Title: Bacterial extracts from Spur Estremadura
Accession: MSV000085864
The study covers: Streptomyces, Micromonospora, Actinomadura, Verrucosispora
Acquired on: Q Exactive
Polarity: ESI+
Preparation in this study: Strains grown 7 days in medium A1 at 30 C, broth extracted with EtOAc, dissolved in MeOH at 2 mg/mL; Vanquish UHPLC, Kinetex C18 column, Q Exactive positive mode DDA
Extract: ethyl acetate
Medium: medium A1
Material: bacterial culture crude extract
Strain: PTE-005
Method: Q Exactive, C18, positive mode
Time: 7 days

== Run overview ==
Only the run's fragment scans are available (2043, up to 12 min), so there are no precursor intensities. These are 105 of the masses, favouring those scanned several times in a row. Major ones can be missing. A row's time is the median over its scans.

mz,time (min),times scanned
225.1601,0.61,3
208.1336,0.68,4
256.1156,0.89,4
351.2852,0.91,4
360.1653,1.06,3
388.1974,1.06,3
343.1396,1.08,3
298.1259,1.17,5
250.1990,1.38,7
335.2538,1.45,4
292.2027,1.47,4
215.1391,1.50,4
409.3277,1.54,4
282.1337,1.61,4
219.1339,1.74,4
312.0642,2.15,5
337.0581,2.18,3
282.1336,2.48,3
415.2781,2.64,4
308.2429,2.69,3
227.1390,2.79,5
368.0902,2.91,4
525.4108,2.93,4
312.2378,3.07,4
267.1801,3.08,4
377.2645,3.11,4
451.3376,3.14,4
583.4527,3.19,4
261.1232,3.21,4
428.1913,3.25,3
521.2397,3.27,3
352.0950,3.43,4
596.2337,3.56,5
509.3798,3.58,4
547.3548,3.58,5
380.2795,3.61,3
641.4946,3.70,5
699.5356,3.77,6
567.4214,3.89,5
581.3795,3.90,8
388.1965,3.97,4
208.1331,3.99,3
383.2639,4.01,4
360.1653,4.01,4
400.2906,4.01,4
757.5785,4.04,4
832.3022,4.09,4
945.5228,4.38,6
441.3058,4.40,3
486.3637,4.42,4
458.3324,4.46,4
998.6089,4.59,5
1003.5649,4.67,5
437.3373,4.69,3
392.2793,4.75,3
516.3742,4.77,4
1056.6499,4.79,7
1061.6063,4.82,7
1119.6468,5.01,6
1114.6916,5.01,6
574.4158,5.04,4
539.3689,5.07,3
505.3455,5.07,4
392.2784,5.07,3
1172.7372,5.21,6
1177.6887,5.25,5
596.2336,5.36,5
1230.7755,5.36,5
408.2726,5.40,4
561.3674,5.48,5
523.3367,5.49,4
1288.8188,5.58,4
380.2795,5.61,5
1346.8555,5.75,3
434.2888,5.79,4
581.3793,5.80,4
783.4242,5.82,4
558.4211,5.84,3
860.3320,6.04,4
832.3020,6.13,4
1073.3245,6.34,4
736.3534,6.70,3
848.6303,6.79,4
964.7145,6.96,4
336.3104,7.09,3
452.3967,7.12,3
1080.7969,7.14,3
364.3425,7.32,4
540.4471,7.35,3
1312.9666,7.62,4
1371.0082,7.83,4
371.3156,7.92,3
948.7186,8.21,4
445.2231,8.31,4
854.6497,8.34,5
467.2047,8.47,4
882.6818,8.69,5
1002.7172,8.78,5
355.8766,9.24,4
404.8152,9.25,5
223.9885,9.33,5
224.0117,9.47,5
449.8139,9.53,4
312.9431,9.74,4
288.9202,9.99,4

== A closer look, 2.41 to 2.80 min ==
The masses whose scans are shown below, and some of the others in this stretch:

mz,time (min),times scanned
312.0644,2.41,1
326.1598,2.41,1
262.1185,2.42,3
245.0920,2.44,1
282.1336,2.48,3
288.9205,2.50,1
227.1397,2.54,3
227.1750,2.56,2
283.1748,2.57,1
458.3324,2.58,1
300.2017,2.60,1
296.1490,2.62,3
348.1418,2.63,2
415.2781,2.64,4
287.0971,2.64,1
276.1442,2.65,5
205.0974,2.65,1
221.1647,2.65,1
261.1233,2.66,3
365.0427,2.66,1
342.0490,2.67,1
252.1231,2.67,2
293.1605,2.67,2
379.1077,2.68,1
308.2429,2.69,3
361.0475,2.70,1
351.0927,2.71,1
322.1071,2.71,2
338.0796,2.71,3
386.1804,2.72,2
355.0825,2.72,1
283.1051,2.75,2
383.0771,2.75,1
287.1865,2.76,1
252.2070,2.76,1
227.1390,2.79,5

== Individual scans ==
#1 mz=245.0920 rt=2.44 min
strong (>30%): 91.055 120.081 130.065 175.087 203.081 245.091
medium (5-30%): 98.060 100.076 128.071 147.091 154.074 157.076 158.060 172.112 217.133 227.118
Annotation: Composition C13H13N2O3+; not identified further.
Assigned peaks:
  91.055 C7H7+
  98.060 C5H8NO+
  120.081 C8H10N+
  130.065 C9H8N+
  147.091 C9H11N2+ (C4H2O3 lost)
  154.074 C7H10N2O2+•
  157.076 C10H9N2+ (C3H4O3 lost)
  158.060 C10H8NO+ (C3H5NO2 lost)
  175.087 C10H11N2O+ (C3H2O2 lost)
  203.081 C11H11N2O2+ (C2H2O lost)
  245.091 C13H13N2O3+ (precursor)

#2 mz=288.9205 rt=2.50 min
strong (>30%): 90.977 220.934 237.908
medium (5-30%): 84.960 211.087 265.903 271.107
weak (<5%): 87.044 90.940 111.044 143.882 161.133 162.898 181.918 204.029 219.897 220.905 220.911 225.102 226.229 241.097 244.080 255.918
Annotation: Likely inorganic or metal-containing ion.

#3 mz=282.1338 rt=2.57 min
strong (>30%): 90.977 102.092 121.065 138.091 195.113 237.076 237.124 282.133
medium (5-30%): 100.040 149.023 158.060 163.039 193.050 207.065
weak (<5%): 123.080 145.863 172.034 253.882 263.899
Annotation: Ion C14H20NO5+, likely [M+H]+ of C14H19NO5; structure open. A better scan would help confirm this.
Assigned peaks:
  100.040 C4H6NO2+
  102.092 C5H12NO+
  121.065 C8H9O+
  123.080 C8H11O+
  138.091 C8H12NO+
  149.023 C8H5O3+
  163.039 C9H7O3+
  193.050 C10H9O4+ (C4H11NO lost)
  207.065 C11H11O4+ (C3H9NO lost)
  237.076 C12H13O5+ (C2H7N lost)
  282.133 C14H20NO5+ (precursor)

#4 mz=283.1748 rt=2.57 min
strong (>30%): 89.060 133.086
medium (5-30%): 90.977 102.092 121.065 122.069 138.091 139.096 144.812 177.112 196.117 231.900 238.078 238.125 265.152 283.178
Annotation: [M+H]+ of C12H26O7, probably Hexaethylene glycol, OCCOCCOCCOCCOCCOCCO. A better scan would help confirm this.
Chance of each structure for C12H26O7 [M+H]+:
  Hexaethylene glycol, OCCOCCOCCOCCOCCOCCO: 78%
  something else: 22%
Assigned peaks:
  89.060 C4H9O2+ (*CCOCCO)
  121.065 C8H9O+
  133.086 C6H13O3+ (*CCOCCOCCO)
  177.112 C8H17O4+ (*CCOCCOCCOCCO)
  283.178 C12H27O7+ (precursor)

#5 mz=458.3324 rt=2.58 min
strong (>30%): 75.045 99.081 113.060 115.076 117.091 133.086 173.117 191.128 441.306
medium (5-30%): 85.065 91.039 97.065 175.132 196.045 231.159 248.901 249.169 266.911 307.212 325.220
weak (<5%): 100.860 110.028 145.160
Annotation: Ion C21H48NO9+, likely [M+NH4]+ of C21H44O9; structure open. Likely class: Organooxygen compounds.
Assigned peaks:
  75.045 C3H7O2+
  85.065 C5H9O+
  91.039 C3H7O3+
  97.065 C6H9O+
  99.081 C6H11O+
  113.060 C6H9O2+
  115.076 C6H11O2+
  117.091 C6H13O2+
  133.086 C6H13O3+
  145.160 C9H21O+
  173.117 C9H17O3+
  175.132 C9H19O3+
  191.128 C9H19O4+
  196.045 C5H10NO7+
  231.159 C12H23O4+
  249.169 C12H25O5+
  441.306 C21H45O9+ (NH3 lost)

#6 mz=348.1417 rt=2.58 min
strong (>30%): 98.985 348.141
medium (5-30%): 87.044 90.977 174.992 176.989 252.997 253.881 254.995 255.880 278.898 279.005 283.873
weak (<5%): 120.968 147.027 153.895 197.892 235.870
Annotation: Tentative composition C16H23NNaO6+. Another ion of the same compound would help confirm this.
Assigned peaks:
  87.044 C4H7O2+
  348.141 C16H23NNaO6+ (precursor)

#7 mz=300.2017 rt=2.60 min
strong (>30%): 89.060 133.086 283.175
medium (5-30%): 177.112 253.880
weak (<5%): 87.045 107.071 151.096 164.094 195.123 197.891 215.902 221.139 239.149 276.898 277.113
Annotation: Elutes with scan 4, and the two masses fit one molecule, C12H26O7, as [M+H]+ there and [M+NH4]+ here. C12H26O7, seen as [M+NH4]+; assigned to Hexaethylene glycol, OCCOCCOCCOCCOCCOCCO.
Chance of each structure for C12H26O7 [M+NH4]+:
  Hexaethylene glycol, OCCOCCOCCOCCOCCOCCO: 94%
  something else: 6%
Assigned peaks:
  89.060 C4H9O2+ (*CCOCCO)
  133.086 C6H13O3+ (*CCOCCOCCO)
  283.175 C12H27O7+ (NH3 lost)

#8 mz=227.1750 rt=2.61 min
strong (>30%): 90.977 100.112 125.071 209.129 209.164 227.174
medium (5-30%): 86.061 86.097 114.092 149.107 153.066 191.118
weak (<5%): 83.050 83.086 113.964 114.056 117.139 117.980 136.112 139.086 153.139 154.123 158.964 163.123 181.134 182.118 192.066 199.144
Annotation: Ion C12H23N2O2+, likely [M+H]+ of C12H22N2O2; structure open.
Chance of each structure for C12H22N2O2 [M+H]+:
  1,8-diazacyclotetradecane-2,7-dione, O=C1CCCCC(=O)NCCCCCCN1: 25%
  something else: 75%
Assigned peaks:
  83.086 C6H11+
  86.061 C4H8NO+
  86.097 C5H12N+
  100.112 C6H14N+
  114.092 C6H12NO+
  125.071 C6H9N2O+
  149.107 C9H13N2+
  209.164 C12H21N2O+ (H2O lost)
  227.174 C12H23N2O2+ (precursor)

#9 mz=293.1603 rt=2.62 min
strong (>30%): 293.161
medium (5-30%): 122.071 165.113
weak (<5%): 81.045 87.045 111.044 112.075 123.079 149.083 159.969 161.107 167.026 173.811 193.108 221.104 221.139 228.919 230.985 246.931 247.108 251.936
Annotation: Fragments with one fitting formula: 165.113 C8H13N4+, 161.107 C10H13N2+, 149.083 C7H9N4+, 122.071 C6H8N3+, 87.045 C4H7O2+, 81.045 C4H5N2+. Formula candidates: C14H21N4O3+ 0.29. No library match.

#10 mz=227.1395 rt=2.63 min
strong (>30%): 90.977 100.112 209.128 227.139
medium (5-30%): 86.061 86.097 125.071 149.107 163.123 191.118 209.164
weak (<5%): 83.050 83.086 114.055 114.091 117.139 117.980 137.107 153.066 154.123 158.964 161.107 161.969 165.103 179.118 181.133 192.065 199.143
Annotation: Ion C11H19N2O3+, likely [M+H]+ of C11H18N2O3; structure open.
Assigned peaks:
  86.061 C4H8NO+
  86.097 C5H12N+
  100.112 C6H14N+
  114.091 C6H12NO+
  125.071 C6H9N2O+
  149.107 C9H13N2+ (C2H6O3 lost)
  153.066 C7H9N2O2+ (C4H10O lost)
  163.123 C10H15N2+ (CH2O2 + H2O lost)
  191.118 C11H15N2O+ (2 H2O lost)
  199.143 C10H19N2O2+ (CO lost)
  209.128 C11H17N2O2+ (H2O lost)
  227.139 C11H19N2O3+ (precursor)

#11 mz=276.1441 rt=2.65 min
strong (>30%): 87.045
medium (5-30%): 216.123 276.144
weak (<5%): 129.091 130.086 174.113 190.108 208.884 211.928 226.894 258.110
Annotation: [M+H]+ of C12H21NO6, probably 2-[bis(2-acetyloxyethyl)amino]ethyl acetate, CC(=O)OCCN(CCOC(C)=O)CCOC(C)=O.
Chance of each structure for C12H21NO6 [M+H]+:
  2-[bis(2-acetyloxyethyl)amino]ethyl acetate, CC(=O)OCCN(CCOC(C)=O)CCOC(C)=O: 76%
  something else: 24%
Assigned peaks:
  87.045 C4H7O2+ (*CCOC(C)=O)
  216.123 C10H18NO4+ (*CCN(CCOC(C)=O)CCOC(C)=O)
  276.144 C12H22NO6+ (precursor)

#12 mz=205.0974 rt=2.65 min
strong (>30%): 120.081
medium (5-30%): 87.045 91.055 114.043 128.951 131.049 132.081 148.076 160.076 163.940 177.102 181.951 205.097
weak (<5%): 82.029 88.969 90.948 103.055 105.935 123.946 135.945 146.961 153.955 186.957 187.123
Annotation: Tentatively O=C1CNC(=O)C(Cc2ccccc2)N1 or a related isomer (C11H12N2O2, [M+H]+). Likely class: Carboxylic acids and derivatives.
Assigned peaks:
  87.045 C4H7O2+
  91.055 C7H7+
  120.081 C8H10N+ (C3H3NO2 lost)
  131.049 C9H7O+ (C2H6N2O lost)
  132.081 C9H10N+ (C2H3NO2 lost)
  148.076 C9H10NO+ (C2H3NO lost)
  160.076 C10H10NO+ (CH3NO lost)
  177.102 C10H13N2O+ (CO lost)
  205.097 C11H13N2O2+ (precursor)

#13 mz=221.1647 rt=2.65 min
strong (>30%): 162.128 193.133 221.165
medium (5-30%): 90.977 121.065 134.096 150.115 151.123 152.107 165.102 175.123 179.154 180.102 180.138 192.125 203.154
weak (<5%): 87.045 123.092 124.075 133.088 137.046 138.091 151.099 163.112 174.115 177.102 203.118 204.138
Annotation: Ion C13H21N2O+, likely [M+H]+ of C13H20N2O; structure open.
Chance of each structure for C13H20N2O [M+H]+:
  CCc1cc(CC)c(NC(C)=O)c(C)c1N (in silico): 8%
  CCc1cc(C)c(NC(C)=O)c(CC)c1N (in silico): 6%
  something else: 86%
Assigned peaks:
  121.065 C8H9O+
  134.096 C9H12N+ (C4H9NO lost)
  151.123 C9H15N2+ (C4H6O lost)
  152.107 C9H14NO+ (C4H7N lost)
  162.128 C11H16N+ (C2H5NO lost)
  165.102 C9H13N2O+ (C4H8 lost)
  175.123 C11H15N2+ (C2H6O lost)
  179.154 C11H19N2+ (C2H2O lost)
  180.138 C11H18NO+ (C2H3N lost)
  192.125 C11H16N2O+•
  193.133 C11H17N2O+ (C2H4 lost)
  203.154 C13H19N2+ (H2O lost)
  221.165 C13H21N2O+ (precursor)

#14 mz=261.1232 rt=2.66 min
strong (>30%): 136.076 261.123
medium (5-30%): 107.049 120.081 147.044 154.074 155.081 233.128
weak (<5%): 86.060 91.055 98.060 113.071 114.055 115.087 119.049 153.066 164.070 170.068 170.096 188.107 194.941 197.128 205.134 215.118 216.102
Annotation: Formula C14H16N2O3, ion [M+H]+. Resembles cyclo(tyrosyl-prolyl) (Oc1ccc(CC2N=C(O)C3CCCN3C2=O)cc1) but not peak for peak; possibly an isomer.
Assigned peaks:
  98.060 C5H8NO+
  107.049 C7H7O+
  113.071 C5H9N2O+
  119.049 C8H7O+
  136.076 C8H10NO+
  147.044 C9H7O2+
  154.074 C7H10N2O2+•
  155.081 C7H11N2O2+
  188.107 C12H14NO+ (C2H3NO2 lost)
  233.128 C13H17N2O2+ (CO lost)
  261.123 C14H17N2O3+ (precursor)

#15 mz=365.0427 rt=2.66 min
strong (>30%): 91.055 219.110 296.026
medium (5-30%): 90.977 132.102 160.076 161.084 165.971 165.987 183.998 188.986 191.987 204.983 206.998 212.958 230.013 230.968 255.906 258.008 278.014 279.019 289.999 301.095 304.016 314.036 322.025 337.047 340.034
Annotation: Fragments with one fitting formula: 132.102 C6H14NO2+, 91.055 C7H7+. Commonly read as 91.055 (benzyl or tropylium), though other structures fit. No formula scored well. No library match.

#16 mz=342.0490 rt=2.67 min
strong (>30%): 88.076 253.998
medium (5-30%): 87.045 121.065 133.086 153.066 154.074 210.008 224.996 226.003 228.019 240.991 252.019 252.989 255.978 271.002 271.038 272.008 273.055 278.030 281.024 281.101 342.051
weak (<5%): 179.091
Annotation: Neutral losses: C5H8O4 to 210.008. Fragments with one fitting formula: 153.066 C7H9N2O2+, 133.086 C6H13O3+, 121.065 C8H9O+, 88.076 C4H10NO+, 87.045 C4H7O2+. No formula scored well. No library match.

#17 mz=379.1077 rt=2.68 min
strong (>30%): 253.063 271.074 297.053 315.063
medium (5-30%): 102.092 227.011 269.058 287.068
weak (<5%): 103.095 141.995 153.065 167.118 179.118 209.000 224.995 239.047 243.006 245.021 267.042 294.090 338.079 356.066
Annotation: Reads as iron adduct ion (FeC17H25NO5+).

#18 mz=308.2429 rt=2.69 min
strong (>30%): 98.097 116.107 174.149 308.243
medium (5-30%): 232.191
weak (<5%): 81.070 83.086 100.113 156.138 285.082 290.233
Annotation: Ion C15H34NO5+, likely [M+H]+ of C15H33NO5; structure open.
Assigned peaks:
  98.097 C6H12N+
  116.107 C6H14NO+
  156.138 C9H18NO+
  174.149 C9H20NO2+
  232.191 C12H26NO3+ (C3H8O2 lost)
  308.243 C15H34NO5+ (precursor)

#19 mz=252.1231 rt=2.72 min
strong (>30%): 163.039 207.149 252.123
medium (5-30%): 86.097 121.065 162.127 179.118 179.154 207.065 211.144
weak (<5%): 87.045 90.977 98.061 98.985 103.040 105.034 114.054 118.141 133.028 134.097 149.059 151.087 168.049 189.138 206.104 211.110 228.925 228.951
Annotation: Tentative composition C13H18NO4+.
Assigned peaks:
  86.097 C5H12N+
  121.065 C8H9O+
  162.127 C11H16N+ (C2H2O4 lost)
  163.039 C9H7O3+ (C4H11NO lost)
  207.065 C11H11O4+ (C2H7N lost)
  252.123 C13H18NO4+ (precursor)

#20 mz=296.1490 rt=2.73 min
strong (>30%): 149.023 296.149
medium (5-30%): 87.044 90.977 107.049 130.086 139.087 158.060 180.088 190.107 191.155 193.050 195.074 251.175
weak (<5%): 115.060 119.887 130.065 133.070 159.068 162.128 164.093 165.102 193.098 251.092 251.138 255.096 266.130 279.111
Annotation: Tentative composition C15H22NO5+.
Assigned peaks:
  87.044 C4H7O2+
  107.049 C7H7O+
  130.065 C9H8N+
  130.086 C6H12NO2+
  149.023 C8H5O3+
  158.060 C10H8NO+
  162.128 C11H16N+
  190.107 C8H16NO4+
  193.050 C10H9O4+
  251.092 C13H15O5+ (C2H7N lost)
  296.149 C15H22NO5+ (precursor)

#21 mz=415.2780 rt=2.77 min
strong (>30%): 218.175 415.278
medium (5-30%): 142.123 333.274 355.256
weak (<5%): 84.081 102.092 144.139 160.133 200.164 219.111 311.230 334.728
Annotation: Tentative composition C19H40N2NaO6+.
Assigned peaks:
  142.123 C8H16NO+
  160.133 C8H18NO2+
  218.175 C11H24NO3+
  311.230 C15H32N2NaO3+
  333.274 C17H37N2O4+ (C2H3NaO2 lost)
  355.256 C17H36N2NaO4+ (C2H4O2 lost)
  415.278 C19H40N2NaO6+ (precursor)

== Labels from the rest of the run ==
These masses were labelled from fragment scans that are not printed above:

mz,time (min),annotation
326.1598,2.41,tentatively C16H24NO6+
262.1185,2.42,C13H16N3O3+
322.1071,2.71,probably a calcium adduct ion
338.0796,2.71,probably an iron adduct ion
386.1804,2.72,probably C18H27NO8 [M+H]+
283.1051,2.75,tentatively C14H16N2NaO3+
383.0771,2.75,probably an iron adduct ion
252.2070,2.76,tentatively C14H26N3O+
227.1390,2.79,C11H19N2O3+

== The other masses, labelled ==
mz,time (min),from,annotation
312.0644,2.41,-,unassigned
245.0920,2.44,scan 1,C13H13N2O3+
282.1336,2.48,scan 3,probably C14H19NO5 [M+H]+
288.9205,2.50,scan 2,probably an inorganic or metal-containing ion
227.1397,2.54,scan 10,probably C11H18N2O3 [M+H]+
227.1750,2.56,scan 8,probably C12H22N2O2 [M+H]+
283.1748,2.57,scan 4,"likely Hexaethylene glycol, C12H26O7 [M+H]+, usually a lab contaminant"
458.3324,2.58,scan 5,probably C21H44O9 [M+NH4]+
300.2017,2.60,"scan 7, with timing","probably [M+NH4]+ of the molecule that gives 283.1748 (likely Hexaethylene glycol), usually a lab contaminant"
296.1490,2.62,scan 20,tentatively C15H22NO5+
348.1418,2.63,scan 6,tentatively C16H23NNaO6+
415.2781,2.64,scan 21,tentatively C19H40N2NaO6+
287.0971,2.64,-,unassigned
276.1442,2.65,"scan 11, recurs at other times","likely 2-[bis(2-acetyloxyethyl)amino]ethyl acetate, C12H21NO6 [M+H]+, usually a lab contaminant (perhaps background, or a peak's tail)"
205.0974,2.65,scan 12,"tentatively O=C1CNC(=O)C(Cc2ccccc2)N1 or an isomer, C11H12N2O2 [M+H]+"
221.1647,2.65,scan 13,probably C13H20N2O [M+H]+
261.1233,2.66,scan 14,"tentatively cyclo(tyrosyl-prolyl) or an isomer, C14H16N2O3 [M+H]+"
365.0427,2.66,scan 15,unassigned
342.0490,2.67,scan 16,unassigned
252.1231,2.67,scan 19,tentatively C13H18NO4+
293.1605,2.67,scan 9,unassigned
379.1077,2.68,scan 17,probably an iron adduct ion
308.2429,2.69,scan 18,probably C15H33NO5 [M+H]+
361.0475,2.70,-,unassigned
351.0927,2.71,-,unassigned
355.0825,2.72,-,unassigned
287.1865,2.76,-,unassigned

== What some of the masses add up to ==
- At 2.57 min, 2 masses probably come from one molecule, likely Hexaethylene glycol (C12H26O7), usually a lab contaminant: 283.1748 [M+H]+ and 300.2017 [M+NH4]+.